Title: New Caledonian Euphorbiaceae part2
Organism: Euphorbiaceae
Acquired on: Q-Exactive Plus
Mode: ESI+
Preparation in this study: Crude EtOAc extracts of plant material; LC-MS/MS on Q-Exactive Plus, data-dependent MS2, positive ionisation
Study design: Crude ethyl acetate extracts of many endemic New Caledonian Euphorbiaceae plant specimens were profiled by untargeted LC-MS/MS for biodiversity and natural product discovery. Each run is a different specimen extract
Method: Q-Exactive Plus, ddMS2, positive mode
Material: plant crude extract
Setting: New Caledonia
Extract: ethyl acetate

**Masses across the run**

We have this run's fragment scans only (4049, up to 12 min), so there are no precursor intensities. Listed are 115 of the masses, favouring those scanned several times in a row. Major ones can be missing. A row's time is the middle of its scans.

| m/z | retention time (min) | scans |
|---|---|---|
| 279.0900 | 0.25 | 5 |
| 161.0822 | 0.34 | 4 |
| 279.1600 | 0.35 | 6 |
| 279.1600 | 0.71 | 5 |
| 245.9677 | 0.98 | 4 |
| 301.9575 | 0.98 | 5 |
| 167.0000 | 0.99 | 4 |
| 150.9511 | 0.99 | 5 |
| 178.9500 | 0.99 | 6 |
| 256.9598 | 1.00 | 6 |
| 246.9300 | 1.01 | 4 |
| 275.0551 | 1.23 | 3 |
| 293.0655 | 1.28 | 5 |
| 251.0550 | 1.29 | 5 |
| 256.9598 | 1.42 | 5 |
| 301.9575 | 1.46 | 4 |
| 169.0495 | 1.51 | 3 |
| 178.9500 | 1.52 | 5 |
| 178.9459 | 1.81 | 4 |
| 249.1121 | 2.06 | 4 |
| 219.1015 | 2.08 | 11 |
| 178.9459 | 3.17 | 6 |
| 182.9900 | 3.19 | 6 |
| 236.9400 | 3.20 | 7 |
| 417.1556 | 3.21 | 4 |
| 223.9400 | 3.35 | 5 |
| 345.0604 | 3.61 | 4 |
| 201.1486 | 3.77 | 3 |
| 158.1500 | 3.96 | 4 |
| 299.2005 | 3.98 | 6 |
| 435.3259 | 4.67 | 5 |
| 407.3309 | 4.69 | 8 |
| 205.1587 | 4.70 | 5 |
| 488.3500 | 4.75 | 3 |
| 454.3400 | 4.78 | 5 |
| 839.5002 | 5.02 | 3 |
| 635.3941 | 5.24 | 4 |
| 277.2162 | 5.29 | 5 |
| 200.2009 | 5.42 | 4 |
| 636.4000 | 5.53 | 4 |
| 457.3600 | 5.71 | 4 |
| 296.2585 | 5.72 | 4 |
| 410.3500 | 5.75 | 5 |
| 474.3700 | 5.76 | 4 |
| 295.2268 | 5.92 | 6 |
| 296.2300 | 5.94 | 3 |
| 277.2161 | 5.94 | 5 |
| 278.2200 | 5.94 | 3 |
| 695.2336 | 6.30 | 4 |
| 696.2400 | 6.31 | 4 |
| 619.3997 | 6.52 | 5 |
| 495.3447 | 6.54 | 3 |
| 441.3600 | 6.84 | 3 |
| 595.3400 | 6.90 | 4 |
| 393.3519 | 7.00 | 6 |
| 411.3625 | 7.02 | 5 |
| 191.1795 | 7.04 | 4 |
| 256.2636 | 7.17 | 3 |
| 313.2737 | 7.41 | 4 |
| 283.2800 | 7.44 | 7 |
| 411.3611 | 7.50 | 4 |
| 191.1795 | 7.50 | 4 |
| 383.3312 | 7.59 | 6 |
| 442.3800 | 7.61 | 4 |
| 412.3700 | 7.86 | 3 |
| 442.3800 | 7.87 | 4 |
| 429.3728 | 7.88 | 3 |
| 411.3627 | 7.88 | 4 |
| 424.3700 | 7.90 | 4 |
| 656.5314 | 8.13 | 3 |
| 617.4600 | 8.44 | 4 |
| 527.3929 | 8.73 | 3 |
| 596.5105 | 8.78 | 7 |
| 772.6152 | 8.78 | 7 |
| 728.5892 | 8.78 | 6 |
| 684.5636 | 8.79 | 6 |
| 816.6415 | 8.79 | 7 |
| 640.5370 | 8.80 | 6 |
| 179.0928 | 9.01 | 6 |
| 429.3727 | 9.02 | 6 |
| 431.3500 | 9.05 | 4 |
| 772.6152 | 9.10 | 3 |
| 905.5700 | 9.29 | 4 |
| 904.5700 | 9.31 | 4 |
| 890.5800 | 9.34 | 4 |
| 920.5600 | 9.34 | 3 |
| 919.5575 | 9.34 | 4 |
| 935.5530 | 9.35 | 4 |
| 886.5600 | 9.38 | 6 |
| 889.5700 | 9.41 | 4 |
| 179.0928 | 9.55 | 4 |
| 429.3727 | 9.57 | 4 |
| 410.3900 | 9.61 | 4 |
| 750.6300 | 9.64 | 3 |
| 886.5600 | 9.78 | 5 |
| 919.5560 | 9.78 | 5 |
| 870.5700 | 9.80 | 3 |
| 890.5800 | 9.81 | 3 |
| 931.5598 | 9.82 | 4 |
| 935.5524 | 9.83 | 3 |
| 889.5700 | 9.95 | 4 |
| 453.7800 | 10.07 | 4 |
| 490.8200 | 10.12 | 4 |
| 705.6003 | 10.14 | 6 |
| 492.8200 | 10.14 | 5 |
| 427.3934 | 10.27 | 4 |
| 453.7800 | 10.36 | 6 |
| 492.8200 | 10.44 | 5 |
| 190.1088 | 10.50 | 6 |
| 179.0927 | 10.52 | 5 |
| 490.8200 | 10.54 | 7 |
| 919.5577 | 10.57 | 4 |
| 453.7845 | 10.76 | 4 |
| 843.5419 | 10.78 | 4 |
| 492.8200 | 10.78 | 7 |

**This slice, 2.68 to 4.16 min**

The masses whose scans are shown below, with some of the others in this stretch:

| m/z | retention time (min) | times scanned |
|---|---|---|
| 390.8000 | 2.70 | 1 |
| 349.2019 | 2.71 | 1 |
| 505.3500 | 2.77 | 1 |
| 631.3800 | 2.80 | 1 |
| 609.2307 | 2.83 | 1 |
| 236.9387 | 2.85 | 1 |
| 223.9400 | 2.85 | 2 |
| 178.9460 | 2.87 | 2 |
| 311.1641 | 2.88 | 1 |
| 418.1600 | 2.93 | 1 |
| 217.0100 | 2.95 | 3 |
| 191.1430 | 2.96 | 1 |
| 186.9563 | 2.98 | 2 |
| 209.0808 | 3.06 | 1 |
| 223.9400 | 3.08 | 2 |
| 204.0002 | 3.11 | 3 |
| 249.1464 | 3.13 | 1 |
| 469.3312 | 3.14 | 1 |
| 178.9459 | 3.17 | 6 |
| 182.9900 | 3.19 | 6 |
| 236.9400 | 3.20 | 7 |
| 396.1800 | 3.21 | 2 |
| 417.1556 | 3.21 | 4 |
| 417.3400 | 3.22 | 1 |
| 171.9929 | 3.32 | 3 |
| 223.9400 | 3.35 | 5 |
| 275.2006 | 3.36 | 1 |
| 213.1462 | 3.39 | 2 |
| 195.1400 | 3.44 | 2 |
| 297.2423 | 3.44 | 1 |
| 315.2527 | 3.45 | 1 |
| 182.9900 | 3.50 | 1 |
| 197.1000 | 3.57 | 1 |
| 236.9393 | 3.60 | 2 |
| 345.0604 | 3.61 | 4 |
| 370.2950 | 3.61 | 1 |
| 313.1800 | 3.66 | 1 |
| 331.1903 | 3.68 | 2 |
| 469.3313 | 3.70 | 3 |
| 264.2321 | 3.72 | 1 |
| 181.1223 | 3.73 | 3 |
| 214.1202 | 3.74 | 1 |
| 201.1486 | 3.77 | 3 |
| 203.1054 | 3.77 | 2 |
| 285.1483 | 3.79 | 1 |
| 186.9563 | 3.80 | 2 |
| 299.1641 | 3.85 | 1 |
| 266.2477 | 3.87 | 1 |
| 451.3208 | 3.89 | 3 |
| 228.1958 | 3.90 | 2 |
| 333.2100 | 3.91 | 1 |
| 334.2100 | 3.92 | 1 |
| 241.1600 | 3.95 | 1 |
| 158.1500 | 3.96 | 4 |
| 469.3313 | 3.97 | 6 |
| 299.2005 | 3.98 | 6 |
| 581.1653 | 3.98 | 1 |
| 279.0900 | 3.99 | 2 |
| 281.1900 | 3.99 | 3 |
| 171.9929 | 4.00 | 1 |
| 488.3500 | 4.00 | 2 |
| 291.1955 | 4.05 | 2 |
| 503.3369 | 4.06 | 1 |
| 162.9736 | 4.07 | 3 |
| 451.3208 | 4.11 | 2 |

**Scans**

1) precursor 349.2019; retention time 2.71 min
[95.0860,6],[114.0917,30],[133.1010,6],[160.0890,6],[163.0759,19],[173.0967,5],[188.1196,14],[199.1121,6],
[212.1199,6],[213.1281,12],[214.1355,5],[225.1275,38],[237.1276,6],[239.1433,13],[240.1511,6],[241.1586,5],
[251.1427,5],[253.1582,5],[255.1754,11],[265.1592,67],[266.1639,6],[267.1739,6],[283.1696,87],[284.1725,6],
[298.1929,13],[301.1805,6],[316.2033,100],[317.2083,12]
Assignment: Low-mass fragments fit 133.1010 C10H13+, 114.0917 C6H12NO+, 95.0860 C7H11+.

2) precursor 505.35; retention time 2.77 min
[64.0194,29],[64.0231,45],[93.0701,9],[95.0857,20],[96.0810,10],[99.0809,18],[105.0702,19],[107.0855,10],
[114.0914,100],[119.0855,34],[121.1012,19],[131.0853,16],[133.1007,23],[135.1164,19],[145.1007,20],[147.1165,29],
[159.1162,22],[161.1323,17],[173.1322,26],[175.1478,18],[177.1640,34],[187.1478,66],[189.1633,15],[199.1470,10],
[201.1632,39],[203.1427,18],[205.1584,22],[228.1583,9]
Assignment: Low-mass fragments fit 173.1322 C13H17+, 161.1323 C12H17+, 131.0853 C10H11+, 119.0855 C9H11+, 114.0914 C6H12NO+, 107.0855 C8H11+, 105.0702 C8H9+, 99.0809 C6H11O+, 96.0810 C6H10N+, 95.0857 C7H11+, 93.0701 C7H9+.

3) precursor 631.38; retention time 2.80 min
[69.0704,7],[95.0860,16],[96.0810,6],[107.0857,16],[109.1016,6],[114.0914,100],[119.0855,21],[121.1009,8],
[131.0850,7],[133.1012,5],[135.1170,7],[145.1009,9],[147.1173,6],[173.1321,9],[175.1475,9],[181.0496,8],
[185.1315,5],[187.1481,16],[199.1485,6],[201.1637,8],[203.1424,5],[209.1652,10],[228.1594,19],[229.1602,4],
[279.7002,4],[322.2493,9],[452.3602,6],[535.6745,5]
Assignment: Low-mass fragments fit 147.1173 C11H15+, 135.1170 C10H15+, 119.0855 C9H11+, 114.0914 C6H12NO+, 109.1016 C8H13+, 107.0857 C8H11+, 96.0810 C6H10N+, 95.0860 C7H11+, 69.0704 C5H9+.

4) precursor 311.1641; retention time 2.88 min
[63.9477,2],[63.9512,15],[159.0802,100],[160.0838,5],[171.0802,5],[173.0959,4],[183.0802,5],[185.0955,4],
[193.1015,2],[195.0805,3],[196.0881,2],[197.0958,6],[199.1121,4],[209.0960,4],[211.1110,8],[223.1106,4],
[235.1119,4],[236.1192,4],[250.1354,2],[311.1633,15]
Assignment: Low-mass fragments fit 159.0802 C11H11O+.

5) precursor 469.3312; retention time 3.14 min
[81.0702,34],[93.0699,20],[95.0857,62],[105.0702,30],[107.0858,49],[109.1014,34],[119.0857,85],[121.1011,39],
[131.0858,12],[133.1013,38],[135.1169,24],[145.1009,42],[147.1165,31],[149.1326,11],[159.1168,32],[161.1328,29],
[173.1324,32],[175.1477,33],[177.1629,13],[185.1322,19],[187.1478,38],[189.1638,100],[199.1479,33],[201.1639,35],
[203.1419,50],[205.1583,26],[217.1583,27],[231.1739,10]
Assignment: [M+H]+ of C30H44O4; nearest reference CC1(C(=O)O)CCC2(C)CCC3(C)C(=C2C1)CC(=O)C1C2(C)CCC(=O)C(C)(C)C2CCC13C, or a close isomer.
Assigned peaks:
- m/z 217.1583 C15H21O+
- m/z 199.1479 C15H19+
- m/z 189.1638 C14H21+
- m/z 187.1478 C14H19+
- m/z 175.1477 C13H19+
- m/z 173.1324 C13H17+
- m/z 161.1328 C12H17+
- m/z 159.1168 C12H15+
- m/z 149.1326 C11H17+
- m/z 147.1165 C11H15+
- m/z 145.1009 C11H13+
- m/z 135.1169 C10H15+
- m/z 133.1013 C10H13+
- m/z 131.0858 C10H11+
- m/z 119.0857 C9H11+
- m/z 109.1014 C8H13+
- m/z 107.0858 C8H11+
- m/z 105.0702 C8H9+
- m/z 95.0857 C7H11+
- m/z 93.0699 C7H9+
- m/z 81.0702 C6H9+

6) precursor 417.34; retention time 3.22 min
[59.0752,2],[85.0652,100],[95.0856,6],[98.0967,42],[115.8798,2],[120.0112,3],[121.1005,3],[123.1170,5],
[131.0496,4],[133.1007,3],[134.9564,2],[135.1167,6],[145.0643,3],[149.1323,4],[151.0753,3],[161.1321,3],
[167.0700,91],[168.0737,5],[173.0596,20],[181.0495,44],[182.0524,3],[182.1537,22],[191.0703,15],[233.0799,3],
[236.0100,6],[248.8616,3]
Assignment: Low-mass fragments fit 135.1167 C10H15+, 98.0967 C6H12N+, 95.0856 C7H11+, 85.0652 C5H9O+.

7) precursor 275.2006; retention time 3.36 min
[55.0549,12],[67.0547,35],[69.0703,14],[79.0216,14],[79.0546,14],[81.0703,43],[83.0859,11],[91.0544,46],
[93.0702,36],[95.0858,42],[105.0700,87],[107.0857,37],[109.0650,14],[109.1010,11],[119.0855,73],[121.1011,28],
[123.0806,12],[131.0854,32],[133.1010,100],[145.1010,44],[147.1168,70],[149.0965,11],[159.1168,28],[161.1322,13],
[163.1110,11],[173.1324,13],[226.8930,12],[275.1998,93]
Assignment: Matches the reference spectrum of FA 18:4;O: C18H28O3, ion [M+H-H2O]+. (fatty acid).
Assigned peaks:
- m/z 275.1998 precursor
- m/z 173.1324 C13H17+
- m/z 163.1110 C11H15O+
- m/z 161.1322 C12H17+
- m/z 159.1168 C12H15+
- m/z 149.0965 C10H13O+
- m/z 147.1168 C11H15+
- m/z 145.1010 C11H13+
- m/z 133.1010 C10H13+
- m/z 131.0854 C10H11+
- m/z 123.0806 C8H11O+
- m/z 119.0855 C9H11+
- m/z 109.1010 C8H13+
- m/z 109.0650 C7H9O+
- m/z 107.0857 C8H11+
- m/z 105.0700 C8H9+
- m/z 95.0858 C7H11+
- m/z 93.0702 C7H9+
- m/z 91.0544 C7H7+
- m/z 83.0859 C6H11+
- m/z 81.0703 C6H9+
- m/z 79.0546 C6H7+
- m/z 69.0703 C5H9+
- m/z 67.0547 C5H7+
- m/z 55.0549 C4H7+

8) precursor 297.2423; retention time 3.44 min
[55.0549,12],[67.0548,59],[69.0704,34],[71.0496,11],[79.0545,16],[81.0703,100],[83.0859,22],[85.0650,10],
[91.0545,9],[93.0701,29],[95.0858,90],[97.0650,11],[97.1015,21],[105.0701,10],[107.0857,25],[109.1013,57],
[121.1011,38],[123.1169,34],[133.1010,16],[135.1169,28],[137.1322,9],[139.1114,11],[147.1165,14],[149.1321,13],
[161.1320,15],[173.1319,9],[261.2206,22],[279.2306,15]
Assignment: [M+H]+ of FA 18:2;O, C18H32O3; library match, given at the level the spectrum supports. Compound class: fatty acid.
Assigned peaks:
- m/z 161.1320 C12H17+
- m/z 149.1321 C11H17+
- m/z 147.1165 C11H15+
- m/z 139.1114 C9H15O+
- m/z 137.1322 C10H17+
- m/z 135.1169 C10H15+
- m/z 133.1010 C10H13+
- m/z 123.1169 C9H15+
- m/z 109.1013 C8H13+
- m/z 107.0857 C8H11+
- m/z 105.0701 C8H9+
- m/z 97.1015 C7H13+
- m/z 97.0650 C6H9O+
- m/z 95.0858 C7H11+
- m/z 93.0701 C7H9+
- m/z 91.0545 C7H7+
- m/z 85.0650 C5H9O+
- m/z 83.0859 C6H11+
- m/z 81.0703 C6H9+
- m/z 79.0545 C6H7+
- m/z 71.0496 C4H7O+
- m/z 69.0704 C5H9+
- m/z 67.0548 C5H7+
- m/z 55.0549 C4H7+

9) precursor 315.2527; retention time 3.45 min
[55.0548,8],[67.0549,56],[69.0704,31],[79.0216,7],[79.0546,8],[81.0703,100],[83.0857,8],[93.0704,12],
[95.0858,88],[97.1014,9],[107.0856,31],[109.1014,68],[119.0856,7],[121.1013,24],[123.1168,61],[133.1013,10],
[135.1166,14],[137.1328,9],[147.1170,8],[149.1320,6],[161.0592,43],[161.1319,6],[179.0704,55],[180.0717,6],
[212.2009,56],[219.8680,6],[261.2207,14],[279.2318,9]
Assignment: C18H34O4, [M+H]+: FA 18:1;O2 or an isomer (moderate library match). The isomer 8-hydroxy-8-(3-octyloxiran-2-yl)octanoic acid fits about as well. (fatty acid).
Assigned peaks:
- m/z 279.2318 C18H31O2+ (2 H2O lost)
- m/z 261.2207 C18H29O+ (3 H2O lost)
- m/z 149.1320 C11H17+
- m/z 147.1170 C11H15+
- m/z 137.1328 C10H17+
- m/z 135.1166 C10H15+
- m/z 123.1168 C9H15+
- m/z 119.0856 C9H11+
- m/z 109.1014 C8H13+
- m/z 107.0856 C8H11+
- m/z 97.1014 C7H13+
- m/z 95.0858 C7H11+
- m/z 93.0704 C7H9+
- m/z 83.0857 C6H11+
- m/z 81.0703 C6H9+
- m/z 79.0546 C6H7+
- m/z 69.0704 C5H9+
- m/z 67.0549 C5H7+
- m/z 55.0548 C4H7+

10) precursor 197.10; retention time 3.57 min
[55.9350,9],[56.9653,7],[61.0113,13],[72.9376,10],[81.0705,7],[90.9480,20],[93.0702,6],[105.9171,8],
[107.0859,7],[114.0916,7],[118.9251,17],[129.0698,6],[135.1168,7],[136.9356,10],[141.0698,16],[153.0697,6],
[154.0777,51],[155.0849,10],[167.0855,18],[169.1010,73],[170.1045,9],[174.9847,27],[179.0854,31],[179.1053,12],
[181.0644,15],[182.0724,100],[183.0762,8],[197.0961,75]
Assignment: Low-mass fragments fit 135.1168 C10H15+, 107.0859 C8H11+, 93.0702 C7H9+, 81.0705 C6H9+.

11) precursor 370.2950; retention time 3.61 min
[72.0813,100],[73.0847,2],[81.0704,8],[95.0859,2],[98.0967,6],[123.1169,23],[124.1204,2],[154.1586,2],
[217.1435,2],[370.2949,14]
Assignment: Putatively Methyl 1,2,2,6,6-pentamethyl-4-piperidinyl sebacate (C21H39NO4, [M+H]+): COC(=O)CCCCCCCCC(=O)OC1CC(C)(C)N(C)C(C)(C)C1.
Assigned peaks:
- m/z 370.2949 precursor
- m/z 154.1586 C10H20N+ (*C1CC(C)(C)N(C)C(C)(C)C1)
- m/z 123.1169 C9H15+
- m/z 98.0967 C6H12N+
- m/z 95.0859 C7H11+
- m/z 81.0704 C6H9+
- m/z 72.0813 C4H10N+

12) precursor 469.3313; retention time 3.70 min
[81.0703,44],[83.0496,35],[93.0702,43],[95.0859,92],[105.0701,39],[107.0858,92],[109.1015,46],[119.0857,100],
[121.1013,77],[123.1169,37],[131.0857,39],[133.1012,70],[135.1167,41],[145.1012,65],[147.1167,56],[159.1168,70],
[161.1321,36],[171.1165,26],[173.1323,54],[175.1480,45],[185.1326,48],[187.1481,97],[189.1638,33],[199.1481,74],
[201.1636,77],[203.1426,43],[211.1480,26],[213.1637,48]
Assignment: [M+H]+ of C30H44O4; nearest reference C12=C3CC(C)(C(=O)O)CCC3(C)CCC1(C)C1(C)CCC3C(C)(C)C(=O)CCC3(C)C1C(=O)C2, or a close isomer.
Assigned peaks:
- m/z 199.1481 C15H19+
- m/z 189.1638 C14H21+
- m/z 187.1481 C14H19+
- m/z 175.1480 C13H19+
- m/z 173.1323 C13H17+
- m/z 171.1165 C13H15+
- m/z 161.1321 C12H17+
- m/z 159.1168 C12H15+
- m/z 147.1167 C11H15+
- m/z 145.1012 C11H13+
- m/z 135.1167 C10H15+
- m/z 133.1012 C10H13+
- m/z 131.0857 C10H11+
- m/z 123.1169 C9H15+
- m/z 119.0857 C9H11+
- m/z 109.1015 C8H13+
- m/z 107.0858 C8H11+
- m/z 105.0701 C8H9+
- m/z 95.0859 C7H11+
- m/z 93.0702 C7H9+
- m/z 83.0496 C5H7O+
- m/z 81.0703 C6H9+

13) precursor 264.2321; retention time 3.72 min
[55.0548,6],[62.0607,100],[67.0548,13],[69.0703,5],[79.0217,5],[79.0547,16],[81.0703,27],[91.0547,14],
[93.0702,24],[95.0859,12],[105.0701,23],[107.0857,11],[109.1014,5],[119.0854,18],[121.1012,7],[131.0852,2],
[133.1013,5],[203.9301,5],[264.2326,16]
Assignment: Low-mass fragments fit 119.0854 C9H11+, 109.1014 C8H13+, 107.0857 C8H11+, 105.0701 C8H9+, 95.0859 C7H11+, 93.0702 C7H9+, 91.0547 C7H7+, 81.0703 C6H9+, 79.0547 C6H7+, 67.0548 C5H7+, 55.0548 C4H7+.

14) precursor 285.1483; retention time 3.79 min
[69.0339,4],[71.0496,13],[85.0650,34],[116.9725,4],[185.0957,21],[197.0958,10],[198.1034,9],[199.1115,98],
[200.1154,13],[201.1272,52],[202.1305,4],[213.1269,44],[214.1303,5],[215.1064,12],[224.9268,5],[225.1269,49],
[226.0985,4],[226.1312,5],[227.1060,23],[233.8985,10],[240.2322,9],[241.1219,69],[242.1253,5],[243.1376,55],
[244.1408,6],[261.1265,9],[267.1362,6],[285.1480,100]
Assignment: Low-mass fragments fit 85.0650 C5H9O+, 71.0496 C4H7O+.

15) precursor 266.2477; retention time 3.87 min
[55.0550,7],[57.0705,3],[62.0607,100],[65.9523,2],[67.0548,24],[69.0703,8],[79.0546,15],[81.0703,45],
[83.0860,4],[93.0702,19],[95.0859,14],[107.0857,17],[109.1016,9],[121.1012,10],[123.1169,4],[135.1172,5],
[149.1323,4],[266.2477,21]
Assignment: Low-mass fragments fit 135.1172 C10H15+, 109.1016 C8H13+, 107.0857 C8H11+, 95.0859 C7H11+, 93.0702 C7H9+, 81.0703 C6H9+, 79.0546 C6H7+, 69.0703 C5H9+, 67.0548 C5H7+.

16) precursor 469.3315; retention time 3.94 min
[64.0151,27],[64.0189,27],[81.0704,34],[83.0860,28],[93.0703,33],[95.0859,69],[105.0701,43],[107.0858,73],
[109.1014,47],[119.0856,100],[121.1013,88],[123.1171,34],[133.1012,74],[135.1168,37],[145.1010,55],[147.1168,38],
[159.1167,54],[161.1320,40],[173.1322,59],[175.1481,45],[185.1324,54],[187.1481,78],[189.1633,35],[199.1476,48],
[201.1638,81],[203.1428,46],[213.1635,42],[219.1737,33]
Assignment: [M+H]+ of C30H44O4; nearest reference CC1(C(=O)O)CCC2(C)CCC3(C)C(=C2C1)CC(=O)C1C2(C)CCC(=O)C(C)(C)C2CCC13C, or a close isomer.
Assigned peaks:
- m/z 199.1476 C15H19+
- m/z 189.1633 C14H21+
- m/z 187.1481 C14H19+
- m/z 175.1481 C13H19+
- m/z 173.1322 C13H17+
- m/z 161.1320 C12H17+
- m/z 159.1167 C12H15+
- m/z 147.1168 C11H15+
- m/z 145.1010 C11H13+
- m/z 135.1168 C10H15+
- m/z 133.1012 C10H13+
- m/z 123.1171 C9H15+
- m/z 119.0856 C9H11+
- m/z 109.1014 C8H13+
- m/z 107.0858 C8H11+
- m/z 105.0701 C8H9+
- m/z 95.0859 C7H11+
- m/z 93.0703 C7H9+
- m/z 81.0704 C6H9+

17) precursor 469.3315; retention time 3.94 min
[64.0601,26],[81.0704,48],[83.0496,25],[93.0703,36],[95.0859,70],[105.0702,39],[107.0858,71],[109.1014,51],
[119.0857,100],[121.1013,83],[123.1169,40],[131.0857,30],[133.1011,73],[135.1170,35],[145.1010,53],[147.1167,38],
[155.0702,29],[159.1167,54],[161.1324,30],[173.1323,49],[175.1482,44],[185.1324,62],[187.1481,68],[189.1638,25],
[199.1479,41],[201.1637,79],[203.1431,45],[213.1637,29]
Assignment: Level 3: C30H44O4 | [M+H]+ | C12(C)CCC3(C)CCC(C)(C(=O)O)CC3=C1CC(=O)C1C3(C)CCC(=O)C(C)(C)C3CCC12C or isomer.
Assigned peaks:
- m/z 199.1479 C15H19+
- m/z 189.1638 C14H21+
- m/z 187.1481 C14H19+
- m/z 175.1482 C13H19+
- m/z 173.1323 C13H17+
- m/z 161.1324 C12H17+
- m/z 159.1167 C12H15+
- m/z 147.1167 C11H15+
- m/z 145.1010 C11H13+
- m/z 135.1170 C10H15+
- m/z 133.1011 C10H13+
- m/z 131.0857 C10H11+
- m/z 123.1169 C9H15+
- m/z 119.0857 C9H11+
- m/z 109.1014 C8H13+
- m/z 107.0858 C8H11+
- m/z 105.0702 C8H9+
- m/z 95.0859 C7H11+
- m/z 93.0703 C7H9+
- m/z 83.0496 C5H7O+
- m/z 81.0704 C6H9+

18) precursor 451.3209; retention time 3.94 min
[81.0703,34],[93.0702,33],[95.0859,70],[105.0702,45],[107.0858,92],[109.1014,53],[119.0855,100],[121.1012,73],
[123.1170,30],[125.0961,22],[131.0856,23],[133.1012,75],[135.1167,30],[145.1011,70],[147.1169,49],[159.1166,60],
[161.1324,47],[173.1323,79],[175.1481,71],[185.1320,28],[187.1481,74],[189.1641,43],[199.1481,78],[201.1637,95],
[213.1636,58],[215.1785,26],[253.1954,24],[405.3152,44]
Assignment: Tentative: Dysolenticin B (C30H42O3, [M+H]+), CC(C)=CC1C=C(C2CCC3(C)C4=CCC5C(C)(C)C(=O)CCC5(C)C4CCC23C)C(=O)O1, or a close isomer. Class: Lipids and lipid-like molecules > Prenol lipids.
Assigned peaks:
- m/z 405.3152 C29H41O+ (CH2O2 lost)
- m/z 253.1954 C19H25+
- m/z 213.1636 C16H21+
- m/z 201.1637 C15H21+
- m/z 199.1481 C15H19+
- m/z 189.1641 C14H21+
- m/z 187.1481 C14H19+
- m/z 185.1320 C14H17+
- m/z 175.1481 C13H19+
- m/z 173.1323 C13H17+
- m/z 161.1324 C12H17+
- m/z 159.1166 C12H15+
- m/z 147.1169 C11H15+
- m/z 145.1011 C11H13+
- m/z 135.1167 C10H15+
- m/z 133.1012 C10H13+
- m/z 131.0856 C10H11+
- m/z 119.0855 C9H11+
- m/z 107.0858 C8H11+

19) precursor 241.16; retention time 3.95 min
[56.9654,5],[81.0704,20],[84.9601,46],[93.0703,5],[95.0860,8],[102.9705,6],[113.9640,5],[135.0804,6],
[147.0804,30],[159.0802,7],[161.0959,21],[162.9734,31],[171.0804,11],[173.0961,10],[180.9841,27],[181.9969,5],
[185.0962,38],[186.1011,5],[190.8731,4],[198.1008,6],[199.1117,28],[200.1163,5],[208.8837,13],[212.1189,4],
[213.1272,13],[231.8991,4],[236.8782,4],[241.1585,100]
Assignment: Low-mass fragments fit 161.0959 C11H13O+, 159.0802 C11H11O+, 135.0804 C9H11O+, 95.0860 C7H11+, 93.0703 C7H9+, 81.0704 C6H9+.

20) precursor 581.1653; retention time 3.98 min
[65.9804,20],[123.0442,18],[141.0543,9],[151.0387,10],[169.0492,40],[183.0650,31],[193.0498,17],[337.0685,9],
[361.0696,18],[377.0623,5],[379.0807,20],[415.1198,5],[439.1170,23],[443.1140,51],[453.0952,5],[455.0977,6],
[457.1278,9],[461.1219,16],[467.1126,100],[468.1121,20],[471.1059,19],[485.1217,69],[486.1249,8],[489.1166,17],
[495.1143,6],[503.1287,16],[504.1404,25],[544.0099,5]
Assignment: Low-mass fragments fit 151.0387 C8H7O3+, 123.0442 C7H7O2+.

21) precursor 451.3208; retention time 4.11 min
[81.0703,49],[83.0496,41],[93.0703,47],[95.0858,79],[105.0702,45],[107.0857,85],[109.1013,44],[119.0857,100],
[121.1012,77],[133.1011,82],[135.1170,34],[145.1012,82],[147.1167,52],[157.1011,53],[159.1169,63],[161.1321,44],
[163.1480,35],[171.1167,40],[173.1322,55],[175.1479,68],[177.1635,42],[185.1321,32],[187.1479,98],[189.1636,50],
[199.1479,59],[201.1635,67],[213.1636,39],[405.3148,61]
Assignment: [M+H]+ of C30H42O3. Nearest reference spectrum Dysolenticin B, CC(C)=CC1C=C(C2CCC3(C)C4=CCC5C(C)(C)C(=O)CCC5(C)C4CCC23C)C(=O)O1; the fit is partial, so an isomer is as likely. Compound class: Lipids and lipid-like molecules / Prenol lipids.
Assigned peaks:
- m/z 405.3148 C29H41O+ (CH2O2 lost)
- m/z 213.1636 C16H21+
- m/z 201.1635 C15H21+
- m/z 199.1479 C15H19+
- m/z 189.1636 C14H21+
- m/z 187.1479 C14H19+
- m/z 185.1321 C14H17+
- m/z 177.1635 C13H21+
- m/z 175.1479 C13H19+
- m/z 173.1322 C13H17+
- m/z 171.1167 C13H15+
- m/z 163.1480 C12H19+
- m/z 161.1321 C12H17+
- m/z 159.1169 C12H15+
- m/z 157.1011 C12H13+
- m/z 147.1167 C11H15+
- m/z 145.1012 C11H13+
- m/z 135.1170 C10H15+
- m/z 133.1011 C10H13+
- m/z 119.0857 C9H11+
- m/z 107.0857 C8H11+

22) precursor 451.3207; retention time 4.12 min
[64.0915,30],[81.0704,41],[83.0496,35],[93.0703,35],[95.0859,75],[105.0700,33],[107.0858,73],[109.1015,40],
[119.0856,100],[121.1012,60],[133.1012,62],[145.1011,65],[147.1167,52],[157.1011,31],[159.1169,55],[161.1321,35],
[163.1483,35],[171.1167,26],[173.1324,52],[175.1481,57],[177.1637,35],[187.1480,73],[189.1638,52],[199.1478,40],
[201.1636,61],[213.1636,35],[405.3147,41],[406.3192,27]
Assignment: Tentative: Dysolenticin B (C30H42O3, [M+H]+), C1CC2(C)C3=CCC4C(C)(C)C(=O)CCC4(C)C3CCC2(C)C1C1=CC(C=C(C)C)OC1=O, or a close isomer. Compound class: Prenol lipids.
Assigned peaks:
- m/z 405.3147 C29H41O+ (CH2O2 lost)
- m/z 213.1636 C16H21+
- m/z 201.1636 C15H21+
- m/z 199.1478 C15H19+
- m/z 189.1638 C14H21+
- m/z 187.1480 C14H19+
- m/z 177.1637 C13H21+
- m/z 175.1481 C13H19+
- m/z 173.1324 C13H17+
- m/z 171.1167 C13H15+
- m/z 163.1483 C12H19+
- m/z 161.1321 C12H17+
- m/z 159.1169 C12H15+
- m/z 157.1011 C12H13+
- m/z 147.1167 C11H15+
- m/z 145.1011 C11H13+
- m/z 133.1012 C10H13+
- m/z 119.0856 C9H11+
- m/z 107.0858 C8H11+

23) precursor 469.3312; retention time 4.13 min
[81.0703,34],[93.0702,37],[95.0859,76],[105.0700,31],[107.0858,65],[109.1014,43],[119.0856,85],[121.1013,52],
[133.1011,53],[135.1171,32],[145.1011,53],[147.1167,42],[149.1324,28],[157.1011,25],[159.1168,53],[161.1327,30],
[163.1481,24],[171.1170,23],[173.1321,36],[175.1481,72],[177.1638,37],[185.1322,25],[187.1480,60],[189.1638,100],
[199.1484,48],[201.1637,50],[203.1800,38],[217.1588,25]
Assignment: C30H44O4, [M+H]+: CC1(C(=O)O)CCC2(C)CCC3(C)C(=C2C1)CC(=O)C1C2(C)CCC(=O)C(C)(C)C2CCC13C or an isomer (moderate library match).
Assigned peaks:
- m/z 217.1588 C15H21O+
- m/z 199.1484 C15H19+
- m/z 189.1638 C14H21+
- m/z 187.1480 C14H19+
- m/z 177.1638 C13H21+
- m/z 175.1481 C13H19+
- m/z 173.1321 C13H17+
- m/z 171.1170 C13H15+
- m/z 163.1481 C12H19+
- m/z 161.1327 C12H17+
- m/z 159.1168 C12H15+
- m/z 157.1011 C12H13+
- m/z 149.1324 C11H17+
- m/z 147.1167 C11H15+
- m/z 145.1011 C11H13+
- m/z 135.1171 C10H15+
- m/z 133.1011 C10H13+
- m/z 119.0856 C9H11+
- m/z 109.1014 C8H13+
- m/z 107.0858 C8H11+
- m/z 105.0700 C8H9+
- m/z 95.0859 C7H11+
- m/z 93.0702 C7H9+
- m/z 81.0703 C6H9+

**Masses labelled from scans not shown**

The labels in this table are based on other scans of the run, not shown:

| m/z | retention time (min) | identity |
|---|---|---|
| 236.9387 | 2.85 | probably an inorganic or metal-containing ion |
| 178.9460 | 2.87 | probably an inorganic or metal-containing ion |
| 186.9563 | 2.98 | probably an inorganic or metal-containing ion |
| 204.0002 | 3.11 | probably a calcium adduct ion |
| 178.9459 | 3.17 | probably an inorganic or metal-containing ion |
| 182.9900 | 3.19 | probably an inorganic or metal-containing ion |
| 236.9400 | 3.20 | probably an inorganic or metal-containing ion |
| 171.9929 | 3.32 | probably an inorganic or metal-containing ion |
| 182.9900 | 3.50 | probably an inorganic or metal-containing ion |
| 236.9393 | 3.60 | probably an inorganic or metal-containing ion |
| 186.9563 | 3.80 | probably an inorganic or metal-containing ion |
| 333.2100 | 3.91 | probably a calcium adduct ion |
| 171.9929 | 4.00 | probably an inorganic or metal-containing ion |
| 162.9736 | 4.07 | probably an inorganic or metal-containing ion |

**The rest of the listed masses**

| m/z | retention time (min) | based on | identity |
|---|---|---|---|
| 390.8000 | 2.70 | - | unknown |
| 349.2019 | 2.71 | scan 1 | unknown |
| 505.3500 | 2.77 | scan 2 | unknown |
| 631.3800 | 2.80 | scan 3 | unknown |
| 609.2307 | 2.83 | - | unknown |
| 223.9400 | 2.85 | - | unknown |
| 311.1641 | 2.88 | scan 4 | unknown |
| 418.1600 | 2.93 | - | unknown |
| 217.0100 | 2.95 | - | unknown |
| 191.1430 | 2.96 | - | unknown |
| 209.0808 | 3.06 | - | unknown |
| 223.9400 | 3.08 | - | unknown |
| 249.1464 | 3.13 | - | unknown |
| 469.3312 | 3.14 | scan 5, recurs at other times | tentatively CC1(C(=O)O)CCC2(C)CCC3(C)C(=C2C1)CC(=O)C1C2(C)CCC(=O)C(C)(C)C2CCC13C or an isomer, C30H44O4 [M+H]+ (perhaps background, or a peak's tail) |
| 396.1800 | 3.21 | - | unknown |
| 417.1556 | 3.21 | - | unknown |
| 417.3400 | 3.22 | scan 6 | unknown |
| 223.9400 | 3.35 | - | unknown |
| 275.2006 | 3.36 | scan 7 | putatively FA 18:4;O, C18H28O3 [M+H-H2O]+ |
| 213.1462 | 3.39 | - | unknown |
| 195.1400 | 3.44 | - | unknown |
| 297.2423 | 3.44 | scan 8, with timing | putatively FA 18:2;O, C18H32O3 [M+H]+, though it may just be [M+H-H2O]+ of the molecule that gives 315.2527 (tentatively FA 18:1;O2 or an isomer) |
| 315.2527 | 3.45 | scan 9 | tentatively FA 18:1;O2 or an isomer, C18H34O4 [M+H]+ |
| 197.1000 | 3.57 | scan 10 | unknown |
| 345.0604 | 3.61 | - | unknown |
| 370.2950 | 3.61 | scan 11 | putatively Methyl 1,2,2,6,6-pentamethyl-4-piperidinyl sebacate, C21H39NO4 [M+H]+, usually a lab contaminant |
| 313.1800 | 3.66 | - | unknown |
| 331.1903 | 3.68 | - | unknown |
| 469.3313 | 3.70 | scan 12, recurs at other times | tentatively CC1(C(=O)O)CCC2(C)CCC3(C)C(=C2C1)CC(=O)C1C2(C)CCC(=O)C(C)(C)C2CCC13C or an isomer, C30H44O4 [M+H]+ (perhaps background, or a peak's tail) |
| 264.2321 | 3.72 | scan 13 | unknown |
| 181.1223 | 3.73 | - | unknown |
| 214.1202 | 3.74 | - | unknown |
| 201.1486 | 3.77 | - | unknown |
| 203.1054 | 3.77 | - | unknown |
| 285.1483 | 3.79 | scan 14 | unknown |
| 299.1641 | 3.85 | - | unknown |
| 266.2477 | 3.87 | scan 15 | unknown |
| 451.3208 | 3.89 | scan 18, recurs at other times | tentatively Dysolenticin B or an isomer, C30H42O3 [M+H]+ (perhaps background, or a peak's tail) |
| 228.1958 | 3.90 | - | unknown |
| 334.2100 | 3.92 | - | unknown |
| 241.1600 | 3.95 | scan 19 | unknown |
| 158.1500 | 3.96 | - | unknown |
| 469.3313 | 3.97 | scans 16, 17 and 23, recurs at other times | tentatively CC1(C(=O)O)CCC2(C)CCC3(C)C(=C2C1)CC(=O)C1C2(C)CCC(=O)C(C)(C)C2CCC13C or an isomer, C30H44O4 [M+H]+ (perhaps background, or a peak's tail) |
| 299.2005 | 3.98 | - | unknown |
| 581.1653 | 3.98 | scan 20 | unknown |
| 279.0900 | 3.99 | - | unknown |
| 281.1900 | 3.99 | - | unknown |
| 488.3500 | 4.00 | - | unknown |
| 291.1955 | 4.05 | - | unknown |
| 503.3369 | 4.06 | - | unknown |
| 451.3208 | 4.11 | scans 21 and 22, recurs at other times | tentatively Dysolenticin B or an isomer, C30H42O3 [M+H]+ (perhaps background, or a peak's tail) |